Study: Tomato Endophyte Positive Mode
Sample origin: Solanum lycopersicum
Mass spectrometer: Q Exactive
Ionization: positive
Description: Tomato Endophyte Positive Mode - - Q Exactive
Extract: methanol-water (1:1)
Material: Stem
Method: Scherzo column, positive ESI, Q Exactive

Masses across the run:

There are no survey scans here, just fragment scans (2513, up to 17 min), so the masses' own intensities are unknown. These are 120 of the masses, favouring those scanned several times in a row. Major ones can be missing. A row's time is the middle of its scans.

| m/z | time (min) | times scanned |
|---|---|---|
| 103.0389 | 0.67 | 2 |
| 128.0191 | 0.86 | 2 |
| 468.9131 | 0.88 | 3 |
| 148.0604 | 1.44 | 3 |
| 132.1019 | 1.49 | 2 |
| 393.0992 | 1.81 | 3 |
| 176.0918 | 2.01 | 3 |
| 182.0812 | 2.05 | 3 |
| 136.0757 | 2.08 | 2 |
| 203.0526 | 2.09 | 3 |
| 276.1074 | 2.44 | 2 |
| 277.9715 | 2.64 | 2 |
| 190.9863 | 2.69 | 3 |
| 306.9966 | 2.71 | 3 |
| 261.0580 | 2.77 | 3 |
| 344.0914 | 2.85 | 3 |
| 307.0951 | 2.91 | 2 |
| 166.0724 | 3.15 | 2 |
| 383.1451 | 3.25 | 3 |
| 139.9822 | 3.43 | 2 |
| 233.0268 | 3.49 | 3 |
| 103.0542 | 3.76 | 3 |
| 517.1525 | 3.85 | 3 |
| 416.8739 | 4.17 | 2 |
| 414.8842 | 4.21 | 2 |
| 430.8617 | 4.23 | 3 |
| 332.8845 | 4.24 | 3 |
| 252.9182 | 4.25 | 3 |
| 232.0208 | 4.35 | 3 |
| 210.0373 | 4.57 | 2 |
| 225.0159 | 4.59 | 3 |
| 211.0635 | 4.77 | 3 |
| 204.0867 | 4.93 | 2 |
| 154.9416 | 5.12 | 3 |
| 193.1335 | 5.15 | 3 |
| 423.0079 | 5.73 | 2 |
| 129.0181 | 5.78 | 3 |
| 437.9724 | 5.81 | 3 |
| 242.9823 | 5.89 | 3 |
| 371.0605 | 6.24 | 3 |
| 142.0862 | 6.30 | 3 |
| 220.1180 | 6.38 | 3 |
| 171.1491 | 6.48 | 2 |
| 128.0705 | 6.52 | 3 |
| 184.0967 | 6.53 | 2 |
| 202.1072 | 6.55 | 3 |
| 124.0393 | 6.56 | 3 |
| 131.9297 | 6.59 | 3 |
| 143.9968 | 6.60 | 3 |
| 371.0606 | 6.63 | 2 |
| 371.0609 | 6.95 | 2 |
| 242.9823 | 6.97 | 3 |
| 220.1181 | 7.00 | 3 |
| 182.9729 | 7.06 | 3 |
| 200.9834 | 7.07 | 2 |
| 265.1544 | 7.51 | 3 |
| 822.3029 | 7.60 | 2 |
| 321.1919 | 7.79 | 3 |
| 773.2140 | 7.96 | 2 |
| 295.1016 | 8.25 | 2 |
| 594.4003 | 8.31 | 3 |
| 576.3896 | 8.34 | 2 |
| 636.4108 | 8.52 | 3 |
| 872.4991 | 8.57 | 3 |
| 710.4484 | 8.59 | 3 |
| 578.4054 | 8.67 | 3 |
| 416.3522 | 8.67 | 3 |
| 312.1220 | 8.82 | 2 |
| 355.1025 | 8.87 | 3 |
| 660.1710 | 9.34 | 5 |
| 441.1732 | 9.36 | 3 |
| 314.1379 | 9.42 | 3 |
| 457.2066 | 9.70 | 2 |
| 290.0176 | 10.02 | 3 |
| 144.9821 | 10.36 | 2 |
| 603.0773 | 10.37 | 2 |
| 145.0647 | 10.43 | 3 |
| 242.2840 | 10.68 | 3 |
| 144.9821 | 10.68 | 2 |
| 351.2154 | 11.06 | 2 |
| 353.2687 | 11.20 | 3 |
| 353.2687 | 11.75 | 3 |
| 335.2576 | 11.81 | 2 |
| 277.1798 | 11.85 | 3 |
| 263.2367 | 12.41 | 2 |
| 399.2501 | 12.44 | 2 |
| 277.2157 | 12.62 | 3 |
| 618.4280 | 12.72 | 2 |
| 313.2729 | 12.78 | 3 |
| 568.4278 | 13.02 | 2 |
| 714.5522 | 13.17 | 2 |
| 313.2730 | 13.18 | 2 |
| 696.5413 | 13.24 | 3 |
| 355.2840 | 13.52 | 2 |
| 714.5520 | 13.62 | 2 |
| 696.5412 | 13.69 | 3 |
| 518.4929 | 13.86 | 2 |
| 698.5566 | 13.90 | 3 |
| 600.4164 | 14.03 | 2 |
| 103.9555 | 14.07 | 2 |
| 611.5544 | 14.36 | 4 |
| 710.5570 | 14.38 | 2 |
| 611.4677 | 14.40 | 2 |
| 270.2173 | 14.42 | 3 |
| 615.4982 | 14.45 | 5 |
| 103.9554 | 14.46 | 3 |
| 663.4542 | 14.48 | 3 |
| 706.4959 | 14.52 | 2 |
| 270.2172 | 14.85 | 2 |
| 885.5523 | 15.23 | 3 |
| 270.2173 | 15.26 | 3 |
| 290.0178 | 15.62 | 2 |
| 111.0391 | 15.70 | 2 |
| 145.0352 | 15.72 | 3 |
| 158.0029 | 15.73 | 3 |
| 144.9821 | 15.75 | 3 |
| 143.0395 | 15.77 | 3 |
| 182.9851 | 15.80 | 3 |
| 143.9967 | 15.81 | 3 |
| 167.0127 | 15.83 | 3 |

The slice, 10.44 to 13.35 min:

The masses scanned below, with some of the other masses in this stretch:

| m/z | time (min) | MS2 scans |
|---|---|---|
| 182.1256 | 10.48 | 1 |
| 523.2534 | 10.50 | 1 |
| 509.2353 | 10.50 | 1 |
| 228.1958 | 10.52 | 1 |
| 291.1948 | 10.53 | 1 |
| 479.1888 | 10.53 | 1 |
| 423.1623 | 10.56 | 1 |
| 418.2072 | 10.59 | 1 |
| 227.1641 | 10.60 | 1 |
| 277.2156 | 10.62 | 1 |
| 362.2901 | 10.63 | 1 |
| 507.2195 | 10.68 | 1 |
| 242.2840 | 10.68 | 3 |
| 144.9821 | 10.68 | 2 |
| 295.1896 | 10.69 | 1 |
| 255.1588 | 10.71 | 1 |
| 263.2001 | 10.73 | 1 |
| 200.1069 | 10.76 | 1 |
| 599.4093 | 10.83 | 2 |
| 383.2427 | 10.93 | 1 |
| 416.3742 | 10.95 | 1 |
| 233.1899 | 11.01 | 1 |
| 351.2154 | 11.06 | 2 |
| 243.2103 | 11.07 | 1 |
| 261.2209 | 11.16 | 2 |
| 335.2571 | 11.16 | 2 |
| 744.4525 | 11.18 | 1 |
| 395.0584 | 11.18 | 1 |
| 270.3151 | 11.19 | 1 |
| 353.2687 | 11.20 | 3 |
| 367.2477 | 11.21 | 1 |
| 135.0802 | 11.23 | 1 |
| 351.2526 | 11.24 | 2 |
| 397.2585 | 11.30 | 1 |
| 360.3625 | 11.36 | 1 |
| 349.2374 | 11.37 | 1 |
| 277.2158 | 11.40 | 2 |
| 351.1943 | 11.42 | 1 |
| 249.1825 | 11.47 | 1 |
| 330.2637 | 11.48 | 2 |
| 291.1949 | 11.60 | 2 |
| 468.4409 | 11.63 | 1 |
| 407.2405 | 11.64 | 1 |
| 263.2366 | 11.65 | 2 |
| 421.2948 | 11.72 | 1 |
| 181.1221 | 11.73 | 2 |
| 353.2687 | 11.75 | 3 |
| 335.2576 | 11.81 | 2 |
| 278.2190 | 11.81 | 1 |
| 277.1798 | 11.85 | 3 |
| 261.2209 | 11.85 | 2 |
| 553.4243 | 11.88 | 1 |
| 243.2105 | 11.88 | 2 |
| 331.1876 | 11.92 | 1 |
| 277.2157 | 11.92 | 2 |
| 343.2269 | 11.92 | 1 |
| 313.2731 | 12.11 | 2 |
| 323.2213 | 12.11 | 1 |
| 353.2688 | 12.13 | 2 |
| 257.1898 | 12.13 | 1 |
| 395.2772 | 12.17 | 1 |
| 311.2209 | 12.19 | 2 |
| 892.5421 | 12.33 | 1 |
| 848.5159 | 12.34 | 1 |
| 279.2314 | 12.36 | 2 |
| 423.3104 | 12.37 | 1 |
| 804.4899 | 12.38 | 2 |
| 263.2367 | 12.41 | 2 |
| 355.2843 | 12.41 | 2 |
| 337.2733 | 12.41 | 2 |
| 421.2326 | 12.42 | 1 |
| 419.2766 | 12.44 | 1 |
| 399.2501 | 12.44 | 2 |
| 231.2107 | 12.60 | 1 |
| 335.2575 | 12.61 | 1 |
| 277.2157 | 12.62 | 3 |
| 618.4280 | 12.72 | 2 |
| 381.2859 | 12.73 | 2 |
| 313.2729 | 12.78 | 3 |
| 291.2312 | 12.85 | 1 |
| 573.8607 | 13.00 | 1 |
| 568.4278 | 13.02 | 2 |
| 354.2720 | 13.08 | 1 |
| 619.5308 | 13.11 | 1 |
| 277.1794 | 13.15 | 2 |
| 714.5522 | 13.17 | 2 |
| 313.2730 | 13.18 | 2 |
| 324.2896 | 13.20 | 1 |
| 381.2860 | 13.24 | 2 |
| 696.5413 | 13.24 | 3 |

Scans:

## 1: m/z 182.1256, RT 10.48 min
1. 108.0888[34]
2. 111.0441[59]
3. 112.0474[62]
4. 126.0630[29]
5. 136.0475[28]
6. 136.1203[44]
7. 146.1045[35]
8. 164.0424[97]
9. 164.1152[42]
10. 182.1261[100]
The ion is C11H17O2+. The selected precursor is its M+1 isotope peak.

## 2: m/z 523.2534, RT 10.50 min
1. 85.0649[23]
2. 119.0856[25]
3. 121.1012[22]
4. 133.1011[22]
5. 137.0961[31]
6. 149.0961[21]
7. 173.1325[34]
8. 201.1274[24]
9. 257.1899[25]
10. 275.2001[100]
The ion is C27H39O10+. Estimated probability 0.91.
Peak formulas, by exact mass: 275.2001 = C18H27O2+; 257.1899 = C18H25O+; 201.1274 = C14H17O+; 173.1325 = C13H17+; 149.0961 = C10H13O+; 137.0961 = C9H13O+; 133.1011 = C10H13+; 121.1012 = C9H13+; 119.0856 = C9H11+; 85.0649 = C5H9O+

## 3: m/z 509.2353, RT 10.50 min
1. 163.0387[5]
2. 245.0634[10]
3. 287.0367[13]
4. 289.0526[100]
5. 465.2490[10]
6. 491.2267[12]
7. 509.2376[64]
C24H38NaO10+; most likely C24H38O10 as [M+Na]+. No structure assigned. Estimated probability 0.99.
Peak formulas, by exact mass: 509.2376 = C24H38NaO10+ precursor; 491.2267 = C24H36NaO9+ (loss of H2O); 289.0526 = C9H14NaO9+; 287.0367 = C9H12NaO9+; 245.0634 = C8H14NaO7+; 163.0387 = C9H7O3+

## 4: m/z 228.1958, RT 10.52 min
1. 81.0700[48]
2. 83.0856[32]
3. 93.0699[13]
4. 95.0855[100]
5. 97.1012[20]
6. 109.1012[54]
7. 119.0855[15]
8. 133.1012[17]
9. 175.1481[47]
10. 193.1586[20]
The ion is C13H26NO2+. Estimated probability 1.00. Likely class: Fatty Acyls.
Peak formulas, by exact mass: 193.1586 = C13H21O+ (loss of H2O + NH3); 175.1481 = C13H19+ (loss of 2 H2O + NH3); 133.1012 = C10H13+; 119.0855 = C9H11+; 109.1012 = C8H13+ (loss of C5H13NO2); 97.1012 = C7H13+ (loss of C6H13NO2); 95.0855 = C7H11+ (loss of C6H15NO2); 93.0699 = C7H9+; 83.0856 = C6H11+ (loss of C7H15NO2); 81.0700 = C6H9+ (loss of C7H17NO2)

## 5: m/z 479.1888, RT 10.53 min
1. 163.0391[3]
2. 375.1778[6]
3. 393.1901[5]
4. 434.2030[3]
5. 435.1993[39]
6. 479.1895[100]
C22H32NaO10+; most likely C22H32O10 as [M+Na]+. No structure assigned. Estimated probability 0.93.
Structure candidates for C22H32O10 [M+Na]+, most likely first: CC1=CC(=O)CC(C)(C)C1C=CC(C)OC1OC(COC(=O)CC(=O)O)C(O)C(O)C1O (in silico) (0.10); other (0.90)
Peak formulas, by exact mass: 479.1895 = C22H32NaO10+ precursor; 435.1993 = C21H32NaO8+ (loss of CO2); 375.1778 = C19H28NaO6+ (loss of C3H4O4); 163.0391 = C9H7O3+

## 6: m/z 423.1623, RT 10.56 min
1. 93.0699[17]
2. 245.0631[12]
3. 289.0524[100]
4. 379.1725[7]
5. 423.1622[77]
C19H28NaO9+; most likely C19H28O9 as [M+Na]+. No structure assigned. Estimated probability 0.97.
Peak formulas, by exact mass: 423.1622 = C19H28NaO9+ precursor; 379.1725 = C18H28NaO7+ (loss of CO2); 289.0524 = C9H14NaO9+ (loss of C10H14); 245.0631 = C8H14NaO7+ (loss of C11H14O2); 93.0699 = C7H9+

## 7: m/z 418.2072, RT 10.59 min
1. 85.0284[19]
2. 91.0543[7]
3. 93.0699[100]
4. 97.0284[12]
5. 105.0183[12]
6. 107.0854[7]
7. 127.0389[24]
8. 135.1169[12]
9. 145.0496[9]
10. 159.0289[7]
Elutes with scan 6, and together they fit one molecule, C19H28O9, as [M+Na]+ there and [M+NH4]+ here. That would make the ion C19H32NO9+.
Peak formulas, by exact mass: 159.0289 = C6H7O5+; 145.0496 = C6H9O4+; 135.1169 = C10H15+; 127.0389 = C6H7O3+; 107.0854 = C8H11+; 105.0183 = C3H5O4+; 97.0284 = C5H5O2+; 93.0699 = C7H9+; 91.0543 = C7H7+; 85.0284 = C4H5O2+

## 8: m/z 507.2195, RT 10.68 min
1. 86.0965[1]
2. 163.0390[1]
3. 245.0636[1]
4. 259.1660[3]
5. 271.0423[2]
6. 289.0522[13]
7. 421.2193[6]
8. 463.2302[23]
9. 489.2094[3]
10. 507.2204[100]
C24H36NaO10+; most likely C24H36O10 as [M+Na]+. No structure assigned. Estimated probability 0.97. Likely class: Prenol lipids.
Peak formulas, by exact mass: 507.2204 = C24H36NaO10+ precursor; 489.2094 = C24H34NaO9+ (loss of H2O); 463.2302 = C23H36NaO8+ (loss of CO2); 421.2193 = C21H34NaO7+ (loss of C3H2O3); 289.0522 = C9H14NaO9+; 271.0423 = C9H12NaO8+; 259.1660 = C15H24NaO2+; 245.0636 = C8H14NaO7+; 163.0390 = C9H7O3+

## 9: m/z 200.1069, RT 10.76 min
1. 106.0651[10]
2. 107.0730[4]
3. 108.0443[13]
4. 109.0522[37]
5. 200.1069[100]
C13H14NO+; most likely C13H13NO as [M+H]+. No structure assigned. Estimated probability 1.00. Likely class: Benzene and substituted derivatives.
Peak formulas, by exact mass: 200.1069 = C13H14NO+ precursor; 109.0522 = C6H7NO+•; 108.0443 = C6H6NO+ (loss of C7H8); 107.0730 = C7H9N+•; 106.0651 = C7H8N+ (loss of C6H6O)

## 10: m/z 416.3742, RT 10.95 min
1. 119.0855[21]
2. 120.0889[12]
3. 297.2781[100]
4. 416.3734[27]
Candidate ion formulas, none certain: C24H50NO4+, score 0.63. Under C24H50NO4+: peaks explained: 297.2781 C19H37O2+, 119.0855 C9H11+. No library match.

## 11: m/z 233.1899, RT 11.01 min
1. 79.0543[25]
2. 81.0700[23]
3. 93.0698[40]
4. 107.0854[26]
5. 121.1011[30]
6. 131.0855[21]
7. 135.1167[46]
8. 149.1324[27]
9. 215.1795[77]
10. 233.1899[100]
The ion is C16H25O+. Estimated probability 1.00.
Peak formulas, by exact mass: 233.1899 = C16H25O+ precursor; 215.1795 = C16H23+ (loss of H2O); 149.1324 = C11H17+ (loss of C5H8O); 135.1167 = C10H15+ (loss of C6H10O); 131.0855 = C10H11+ (loss of C6H14O); 121.1011 = C9H13+ (loss of C7H12O); 107.0854 = C8H11+ (loss of C8H14O); 93.0698 = C7H9+ (loss of C9H16O); 81.0700 = C6H9+ (loss of C10H16O); 79.0543 = C6H7+ (loss of C10H18O)

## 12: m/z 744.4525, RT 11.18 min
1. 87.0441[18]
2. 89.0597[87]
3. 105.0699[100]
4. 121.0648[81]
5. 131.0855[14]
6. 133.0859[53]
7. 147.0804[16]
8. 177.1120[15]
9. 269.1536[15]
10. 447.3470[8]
C38H66NO13+; most likely C38H62O13 as [M+NH4]+. No structure assigned. Estimated probability 0.89.
Peak formulas, by exact mass: 447.3470 = C28H47O4+; 269.1536 = C18H21O2+; 177.1120 = C8H17O4+; 147.0804 = C10H11O+; 133.0859 = C6H13O3+; 131.0855 = C10H11+; 121.0648 = C8H9O+; 105.0699 = C8H9+; 89.0597 = C4H9O2+; 87.0441 = C4H7O2+

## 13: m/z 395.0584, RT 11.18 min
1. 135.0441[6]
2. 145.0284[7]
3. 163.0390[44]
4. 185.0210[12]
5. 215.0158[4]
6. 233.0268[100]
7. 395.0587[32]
Tentatively 2-O-caffeoylglucaric acid, O=C(C=Cc1ccc(O)c(O)c1)OC(C(=O)O)C(O)C(O)C(O)C(=O)O (C15H16O11, [M+Na]+). Estimated probability 0.60. Likely class: Organooxygen compounds.
Structure candidates for C15H16O11 [M+Na]+, most likely first: 2-O-caffeoylglucaric acid, O=C(C=Cc1ccc(O)c(O)c1)OC(C(=O)O)C(O)C(O)C(O)C(=O)O (0.60); O=C(C=Cc1ccc(O)c(O)c1)OC(=O)C(O)C(O)C(O)C(O)C(=O)O (0.04); other (0.36)
Peak formulas, by exact mass: 395.0587 = C15H16NaO11+ precursor; 233.0268 = C6H10NaO8+ (loss of C9H6O3); 215.0158 = C6H8NaO7+ (loss of C9H8O4); 185.0210 = C9H6NaO3+; 163.0390 = C9H7O3+; 145.0284 = C9H5O2+; 135.0441 = C8H7O2+

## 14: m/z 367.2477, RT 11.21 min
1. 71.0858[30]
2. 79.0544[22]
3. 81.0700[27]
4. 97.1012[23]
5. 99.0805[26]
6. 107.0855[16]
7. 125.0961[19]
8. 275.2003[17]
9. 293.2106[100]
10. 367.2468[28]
Tentative composition C21H35O5+. Estimated probability 0.85.
Peak formulas, by exact mass: 367.2468 = C21H35O5+ precursor; 293.2106 = C18H29O3+ (loss of C3H6O2); 275.2003 = C18H27O2+ (loss of C3H8O3); 125.0961 = C8H13O+; 107.0855 = C8H11+; 99.0805 = C6H11O+; 97.1012 = C7H13+; 81.0700 = C6H9+; 79.0544 = C6H7+; 71.0858 = C5H11+

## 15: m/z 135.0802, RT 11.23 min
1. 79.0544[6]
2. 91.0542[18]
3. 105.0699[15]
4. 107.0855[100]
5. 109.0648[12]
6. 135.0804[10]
The ion is C9H11O+. Estimated probability 1.00. Likely class: Benzene and substituted derivatives.
Peak formulas, by exact mass: 135.0804 = C9H11O+ precursor; 109.0648 = C7H9O+ (loss of C2H2); 107.0855 = C8H11+ (loss of CO); 105.0699 = C8H9+ (loss of CH2O); 91.0542 = C7H7+ (loss of C2H4O); 79.0544 = C6H7+ (loss of C3H4O)

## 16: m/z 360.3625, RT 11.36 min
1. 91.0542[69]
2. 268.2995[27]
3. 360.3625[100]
Cetalkonium, CCCCCCCCCCCCCCCC[N+](C)(C)Cc1ccccc1 or a close isomer (C25H46N, [M]+). Estimated probability 0.97. Likely class: Benzene and substituted derivatives.
Peak formulas, by exact mass: 360.3625 = C25H46N+ precursor; 268.2995 = C18H38N+ (loss of C7H8); 91.0542 = C7H7+

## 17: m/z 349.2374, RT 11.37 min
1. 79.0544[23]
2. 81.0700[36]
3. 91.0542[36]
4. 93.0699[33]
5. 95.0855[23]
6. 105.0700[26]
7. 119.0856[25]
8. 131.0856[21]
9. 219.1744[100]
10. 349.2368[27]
The ion is C21H33O4+. Estimated probability 0.98.
Peak formulas, by exact mass: 349.2368 = C21H33O4+ precursor; 219.1744 = C15H23O+ (loss of C6H10O3); 131.0856 = C10H11+; 119.0856 = C9H11+; 105.0700 = C8H9+; 95.0855 = C7H11+; 93.0699 = C7H9+; 91.0542 = C7H7+; 81.0700 = C6H9+; 79.0544 = C6H7+

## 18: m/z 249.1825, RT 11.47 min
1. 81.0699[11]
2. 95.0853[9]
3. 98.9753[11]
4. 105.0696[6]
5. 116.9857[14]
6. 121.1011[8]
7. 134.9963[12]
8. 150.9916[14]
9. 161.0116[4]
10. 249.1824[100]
By mass alone: 95.0853 C7H11+, 81.0699 C6H9+. No formula scored well. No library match.

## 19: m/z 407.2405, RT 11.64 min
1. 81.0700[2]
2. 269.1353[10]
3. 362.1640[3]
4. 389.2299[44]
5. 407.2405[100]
C21H36NaO6+; most likely C21H36O6 as [M+Na]+. No structure assigned. Estimated probability 0.96.
Peak formulas, by exact mass: 407.2405 = C21H36NaO6+ precursor; 389.2299 = C21H34NaO5+ (loss of H2O); 269.1353 = C12H22NaO5+ (loss of C9H14O); 81.0700 = C6H9+

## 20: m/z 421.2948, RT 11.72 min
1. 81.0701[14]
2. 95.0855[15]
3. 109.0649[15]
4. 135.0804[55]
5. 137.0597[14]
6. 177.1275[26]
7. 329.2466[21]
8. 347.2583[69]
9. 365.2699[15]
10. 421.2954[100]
Tentative composition C25H41O5+. Estimated probability 0.77.
Peak formulas, by exact mass: 421.2954 = C25H41O5+ precursor; 365.2699 = C22H37O4+ (loss of C3H4O); 347.2583 = C22H35O3+ (loss of C3H6O2); 329.2466 = C22H33O2+ (loss of C3H8O3); 177.1275 = C12H17O+; 137.0597 = C8H9O2+; 135.0804 = C9H11O+; 109.0649 = C7H9O+; 95.0855 = C7H11+; 81.0701 = C6H9+

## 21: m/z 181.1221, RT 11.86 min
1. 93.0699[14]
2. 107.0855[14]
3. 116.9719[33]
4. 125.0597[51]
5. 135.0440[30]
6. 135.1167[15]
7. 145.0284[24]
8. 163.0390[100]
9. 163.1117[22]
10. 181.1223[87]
The ion is C11H17O2+.

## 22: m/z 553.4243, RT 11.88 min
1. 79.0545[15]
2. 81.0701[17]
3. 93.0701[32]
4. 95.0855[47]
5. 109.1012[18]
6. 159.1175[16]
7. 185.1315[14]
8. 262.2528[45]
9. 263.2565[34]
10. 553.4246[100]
The ion is C36H57O4+. Estimated probability 0.93.
Peak formulas, by exact mass: 553.4246 = C36H57O4+ precursor; 159.1175 = C12H15+; 109.1012 = C8H13+; 95.0855 = C7H11+; 93.0701 = C7H9+; 81.0701 = C6H9+; 79.0545 = C6H7+

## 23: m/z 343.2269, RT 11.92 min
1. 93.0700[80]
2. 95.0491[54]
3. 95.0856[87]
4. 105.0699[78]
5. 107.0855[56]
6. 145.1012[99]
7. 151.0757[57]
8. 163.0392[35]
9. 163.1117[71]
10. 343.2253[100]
The ion is C22H31O3+. Estimated probability 1.00.
Peak formulas, by exact mass: 343.2253 = C22H31O3+ precursor; 163.1117 = C11H15O+ (loss of C11H16O2); 163.0392 = C9H7O3+ (loss of C13H24); 151.0757 = C9H11O2+ (loss of C13H20O); 145.1012 = C11H13+ (loss of C11H18O3); 107.0855 = C8H11+; 105.0699 = C8H9+; 95.0856 = C7H11+; 95.0491 = C6H7O+; 93.0700 = C7H9+

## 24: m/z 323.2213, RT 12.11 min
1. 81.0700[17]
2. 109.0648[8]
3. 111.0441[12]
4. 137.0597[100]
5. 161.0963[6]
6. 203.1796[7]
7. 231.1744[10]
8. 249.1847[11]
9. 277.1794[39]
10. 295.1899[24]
The ion is C19H31O4+. Estimated probability 0.99.
Peak formulas, by exact mass: 295.1899 = C17H27O4+ (loss of C2H4); 277.1794 = C17H25O3+ (loss of C2H6O); 249.1847 = C16H25O2+ (loss of C3H6O2); 231.1744 = C16H23O+ (loss of C3H8O3); 203.1796 = C15H23+ (loss of C4H8O4); 161.0963 = C11H13O+ (loss of C8H18O3); 137.0597 = C8H9O2+ (loss of C11H22O2); 111.0441 = C6H7O2+; 109.0648 = C7H9O+; 81.0700 = C6H9+

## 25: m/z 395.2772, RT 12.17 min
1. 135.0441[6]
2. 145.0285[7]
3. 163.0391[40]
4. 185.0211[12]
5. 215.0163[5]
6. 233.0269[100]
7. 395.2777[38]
Tentative composition C21H40NaO5+. Another ion of the same compound would help confirm this.

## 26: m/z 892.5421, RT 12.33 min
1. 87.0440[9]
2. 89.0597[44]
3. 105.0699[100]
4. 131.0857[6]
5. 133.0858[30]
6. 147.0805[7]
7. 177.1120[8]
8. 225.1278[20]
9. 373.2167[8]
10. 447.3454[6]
C48H78NO14+; most likely C48H74O14 as [M+NH4]+. No structure assigned. Estimated probability 0.94. Likely class: Benzene and substituted derivatives.
Peak formulas, by exact mass: 447.3454 = C28H47O4+; 373.2167 = C26H29O2+; 225.1278 = C16H17O+; 147.0805 = C10H11O+; 131.0857 = C10H11+; 105.0699 = C8H9+; 87.0440 = C4H7O2+

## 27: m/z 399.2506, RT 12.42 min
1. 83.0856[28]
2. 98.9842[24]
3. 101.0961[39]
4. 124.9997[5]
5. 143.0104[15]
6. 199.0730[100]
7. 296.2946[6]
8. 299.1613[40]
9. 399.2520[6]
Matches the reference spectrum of Tri(butoxyethyl)phosphate. Formula C18H39O7P, ion [M+H]+, structure C(C)CCOCCOP(=O)(OCCOCCCC)OCCOCCCC.
Peak formulas, by exact mass: 399.2520 = C18H40O7P+ precursor; 299.1613 = C12H28O6P+ (*OP(=O)(OCCOCCCC)OCCOCCCC); 199.0730 = C6H16O5P+; 143.0104 = C2H8O5P+; 124.9997 = C2H6O4P+; 101.0961 = C6H13O+ (*CCOCCCC); 98.9842 = H4O4P+; 83.0856 = C6H11+

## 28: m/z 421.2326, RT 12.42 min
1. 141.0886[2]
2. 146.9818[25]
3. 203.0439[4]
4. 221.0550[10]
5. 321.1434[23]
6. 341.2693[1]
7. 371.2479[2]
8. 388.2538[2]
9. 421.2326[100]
Appears at about the same time as scan 27, and the two masses fit one molecule, C18H39O7P, as [M+H]+ there and [M+Na]+ here. That would make the ion C18H39NaO7P+.
Structure candidates for C18H39O7P [M+Na]+, most likely first: Tri(butoxyethyl)phosphate, CCCCOCCOP(=O)(OCCOCCCC)OCCOCCCC (0.17); other (0.83)
Peak formulas, by exact mass: 421.2326 = C18H39NaO7P+ precursor; 321.1434 = C12H27NaO6P+ (loss of C6H12O); 221.0550 = C6H15NaO5P+; 203.0439 = C6H13NaO4P+; 146.9818 = C2H5NaO4P+; 141.0886 = C6H14NaO2+

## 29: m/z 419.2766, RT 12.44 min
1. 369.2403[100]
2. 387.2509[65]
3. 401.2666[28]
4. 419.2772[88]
C23H40NaO5+; most likely C23H40O5 as [M+Na]+. No structure assigned. Estimated probability 0.96.
Structure candidates for C23H40O5 [M+Na]+, most likely first: CCCCCCCCC(C)C(O)=CC(C)CCC=C(C(=O)OC)C(O)C(C)=O (0.25); CCCCC(C)CC(O)C=CC1C(O)CC(=O)C1CCCCCCC(=O)OC (0.05); CCCCC(C)(O)CC=CC1CCC(=O)C1CCCCCCC(=O)C(O)OC (0.04); other (0.66)
Peak formulas, by exact mass: 419.2772 = C23H40NaO5+ precursor; 401.2666 = C23H38NaO4+ (loss of H2O); 387.2509 = C22H36NaO4+ (loss of CH4O)

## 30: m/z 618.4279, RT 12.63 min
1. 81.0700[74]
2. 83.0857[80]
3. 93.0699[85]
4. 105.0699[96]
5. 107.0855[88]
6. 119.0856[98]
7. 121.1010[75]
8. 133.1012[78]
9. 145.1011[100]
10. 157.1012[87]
By mass alone: 157.1012 C12H13+, 145.1011 C11H13+, 133.1012 C10H13+, 121.1010 C9H13+, 119.0856 C9H11+, 107.0855 C8H11+, 105.0699 C8H9+, 93.0699 C7H9+, 83.0857 C6H11+, 81.0700 C6H9+. Candidate ion formulas, none certain: C36H61NO5P+, score 0.28. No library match.

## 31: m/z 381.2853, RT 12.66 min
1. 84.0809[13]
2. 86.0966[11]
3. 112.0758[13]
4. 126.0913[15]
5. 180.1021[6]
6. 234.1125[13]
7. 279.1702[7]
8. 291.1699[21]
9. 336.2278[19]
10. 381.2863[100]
Neutral losses: C2H7N to 336.2278. By mass alone: 126.0913 C7H12NO+, 112.0758 C6H10NO+, 86.0966 C5H12N+, 84.0809 C5H10N+. Possible markers: 86.0966 (leucine or isoleucine immonium), 84.0809 (lysine or pipecolate immonium). Candidate ion formulas, none certain: C20H37N4O3+, score 0.23. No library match.

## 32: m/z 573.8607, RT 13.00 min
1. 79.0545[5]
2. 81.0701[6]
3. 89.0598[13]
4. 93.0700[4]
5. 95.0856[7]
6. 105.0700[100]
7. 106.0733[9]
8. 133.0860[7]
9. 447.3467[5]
By mass alone: 133.0860 C6H13O3+, 105.0700 C8H9+, 95.0856 C7H11+, 89.0598 C4H9O2+, 81.0701 C6H9+, 79.0545 C6H7+. No formula scored well. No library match.

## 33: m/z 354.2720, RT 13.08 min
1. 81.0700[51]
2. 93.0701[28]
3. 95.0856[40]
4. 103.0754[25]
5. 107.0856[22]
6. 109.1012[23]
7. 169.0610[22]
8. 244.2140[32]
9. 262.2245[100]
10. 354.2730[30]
By mass alone: 109.1012 C8H13+, 107.0856 C8H11+, 103.0754 C5H11O2+, 95.0856 C7H11+, 93.0701 C7H9+, 81.0700 C6H9+. No formula scored well. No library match.

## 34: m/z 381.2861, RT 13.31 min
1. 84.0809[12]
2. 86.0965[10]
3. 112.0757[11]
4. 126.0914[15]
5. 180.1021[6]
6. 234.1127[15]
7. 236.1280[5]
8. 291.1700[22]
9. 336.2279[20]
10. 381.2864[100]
Neutral losses: C2H7N to 336.2279. By mass alone: 126.0914 C7H12NO+, 112.0757 C6H10NO+, 86.0965 C5H12N+, 84.0809 C5H10N+. Possible markers: 86.0965 (leucine or isoleucine immonium), 84.0809 (lysine or pipecolate immonium). Candidate ion formulas, none certain: C20H37N4O3+, score 0.14. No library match.

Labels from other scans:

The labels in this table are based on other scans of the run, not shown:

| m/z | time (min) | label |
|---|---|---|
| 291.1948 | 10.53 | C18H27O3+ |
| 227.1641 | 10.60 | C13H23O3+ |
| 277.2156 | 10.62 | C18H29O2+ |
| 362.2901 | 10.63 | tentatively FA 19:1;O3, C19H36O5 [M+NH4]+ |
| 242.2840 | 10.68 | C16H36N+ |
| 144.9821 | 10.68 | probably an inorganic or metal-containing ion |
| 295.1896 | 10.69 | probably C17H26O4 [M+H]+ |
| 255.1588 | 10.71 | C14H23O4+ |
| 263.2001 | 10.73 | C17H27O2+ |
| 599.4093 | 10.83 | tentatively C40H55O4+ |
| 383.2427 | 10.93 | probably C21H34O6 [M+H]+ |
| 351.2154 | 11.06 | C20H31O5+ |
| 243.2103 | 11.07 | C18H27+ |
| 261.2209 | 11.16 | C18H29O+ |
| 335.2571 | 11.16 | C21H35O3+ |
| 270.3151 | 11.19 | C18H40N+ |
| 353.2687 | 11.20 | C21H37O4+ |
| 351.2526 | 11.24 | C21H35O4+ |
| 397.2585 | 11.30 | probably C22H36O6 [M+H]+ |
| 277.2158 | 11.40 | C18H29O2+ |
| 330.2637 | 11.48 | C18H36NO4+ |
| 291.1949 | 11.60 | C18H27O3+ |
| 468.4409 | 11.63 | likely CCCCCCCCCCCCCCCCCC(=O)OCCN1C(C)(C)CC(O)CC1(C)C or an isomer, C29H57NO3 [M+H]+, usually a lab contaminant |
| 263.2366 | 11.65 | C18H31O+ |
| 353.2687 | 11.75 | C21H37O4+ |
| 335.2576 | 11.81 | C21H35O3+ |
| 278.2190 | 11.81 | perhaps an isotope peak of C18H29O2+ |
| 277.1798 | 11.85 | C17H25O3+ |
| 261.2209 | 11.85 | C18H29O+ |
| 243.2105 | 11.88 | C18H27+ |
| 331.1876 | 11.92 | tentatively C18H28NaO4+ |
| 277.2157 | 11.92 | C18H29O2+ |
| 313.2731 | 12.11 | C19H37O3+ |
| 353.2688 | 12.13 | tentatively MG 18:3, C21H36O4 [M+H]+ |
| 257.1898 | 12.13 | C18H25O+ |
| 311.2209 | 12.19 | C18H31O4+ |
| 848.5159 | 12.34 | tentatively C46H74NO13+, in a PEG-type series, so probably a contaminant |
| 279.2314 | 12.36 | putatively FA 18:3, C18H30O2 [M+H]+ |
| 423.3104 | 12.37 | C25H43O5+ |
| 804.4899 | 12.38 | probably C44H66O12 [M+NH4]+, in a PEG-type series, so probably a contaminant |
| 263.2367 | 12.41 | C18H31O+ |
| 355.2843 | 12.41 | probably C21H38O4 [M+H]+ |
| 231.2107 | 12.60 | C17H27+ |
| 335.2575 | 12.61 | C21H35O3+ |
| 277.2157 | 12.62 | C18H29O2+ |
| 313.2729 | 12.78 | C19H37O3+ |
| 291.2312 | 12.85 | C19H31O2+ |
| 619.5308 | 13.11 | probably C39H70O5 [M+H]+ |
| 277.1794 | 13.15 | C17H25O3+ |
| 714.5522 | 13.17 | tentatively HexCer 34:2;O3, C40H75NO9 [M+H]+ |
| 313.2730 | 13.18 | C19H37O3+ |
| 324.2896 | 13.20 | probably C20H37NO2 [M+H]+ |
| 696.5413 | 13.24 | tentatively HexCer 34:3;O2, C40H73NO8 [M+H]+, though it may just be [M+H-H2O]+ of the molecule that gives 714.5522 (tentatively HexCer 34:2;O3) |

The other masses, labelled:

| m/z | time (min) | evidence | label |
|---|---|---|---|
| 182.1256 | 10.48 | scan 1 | perhaps an isotope peak of C11H17O2+ |
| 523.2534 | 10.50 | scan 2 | C27H39O10+ |
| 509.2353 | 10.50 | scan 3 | probably C24H38O10 [M+Na]+ |
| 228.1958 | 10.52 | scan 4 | C13H26NO2+ |
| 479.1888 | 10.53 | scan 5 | probably C22H32O10 [M+Na]+ |
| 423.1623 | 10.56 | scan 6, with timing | probably [M+Na]+ of the molecule that gives 418.2072 (C19H28O9) |
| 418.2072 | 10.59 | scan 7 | probably C19H28O9 [M+NH4]+ |
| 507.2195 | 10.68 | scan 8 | probably C24H36O10 [M+Na]+ |
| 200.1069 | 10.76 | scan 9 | probably C13H13NO [M+H]+ |
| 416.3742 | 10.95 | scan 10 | unlabelled |
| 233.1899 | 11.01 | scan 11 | C16H25O+ |
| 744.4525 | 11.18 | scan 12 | probably C38H62O13 [M+NH4]+ |
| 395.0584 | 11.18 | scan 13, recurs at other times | tentatively 2-O-caffeoylglucaric acid, C15H16O11 [M+Na]+ (perhaps background, or a peak's tail) |
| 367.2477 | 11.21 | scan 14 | tentatively C21H35O5+ |
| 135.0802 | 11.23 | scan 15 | C9H11O+ |
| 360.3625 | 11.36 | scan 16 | Cetalkonium or an isomer, C25H46N [M]+, usually a lab contaminant |
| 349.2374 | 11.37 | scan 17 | C21H33O4+ |
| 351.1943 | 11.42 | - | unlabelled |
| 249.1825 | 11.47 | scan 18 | unlabelled |
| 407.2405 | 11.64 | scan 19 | probably C21H36O6 [M+Na]+ |
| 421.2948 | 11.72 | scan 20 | tentatively C25H41O5+ |
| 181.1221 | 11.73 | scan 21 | probably C11H17O2+ |
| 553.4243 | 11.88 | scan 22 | C36H57O4+ |
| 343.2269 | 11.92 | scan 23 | C22H31O3+ |
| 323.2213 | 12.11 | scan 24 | C19H31O4+ |
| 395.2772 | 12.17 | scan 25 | tentatively C21H40NaO5+ |
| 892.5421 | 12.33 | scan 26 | probably C48H74O14 [M+NH4]+, in a PEG-type series, so probably a contaminant |
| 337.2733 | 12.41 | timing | probably [M+H-H2O]+ of the molecule that gives 355.2843 (C21H38O4) |
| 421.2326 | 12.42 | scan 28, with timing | probably [M+Na]+ of the molecule that gives 399.2501 (putatively Tri(butoxyethyl)phosphate), usually a lab contaminant |
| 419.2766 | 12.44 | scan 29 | probably C23H40O5 [M+Na]+ |
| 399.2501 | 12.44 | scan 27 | putatively Tri(butoxyethyl)phosphate, C18H39O7P [M+H]+, usually a lab contaminant |
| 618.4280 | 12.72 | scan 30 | unlabelled |
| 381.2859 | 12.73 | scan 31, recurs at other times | unlabelled (perhaps background, or a peak's tail) |
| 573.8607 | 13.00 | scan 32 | unlabelled |
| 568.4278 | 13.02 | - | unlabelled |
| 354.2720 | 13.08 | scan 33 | unlabelled |
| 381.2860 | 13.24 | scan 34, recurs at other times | unlabelled (perhaps background, or a peak's tail) |

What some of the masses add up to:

- At 10.59 min, 2 masses probably come from one molecule, C19H28O9: 418.2072 [M+NH4]+ and 423.1623 [M+Na]+.
- At 12.41 min, 2 masses probably come from one molecule, C21H38O4: 355.2843 [M+H]+ and 337.2733 [M+H-H2O]+.
- At 12.44 min, 2 masses probably come from one molecule, putatively Tri(butoxyethyl)phosphate (C18H39O7P), usually a lab contaminant: 399.2501 [M+H]+ and 421.2326 [M+Na]+.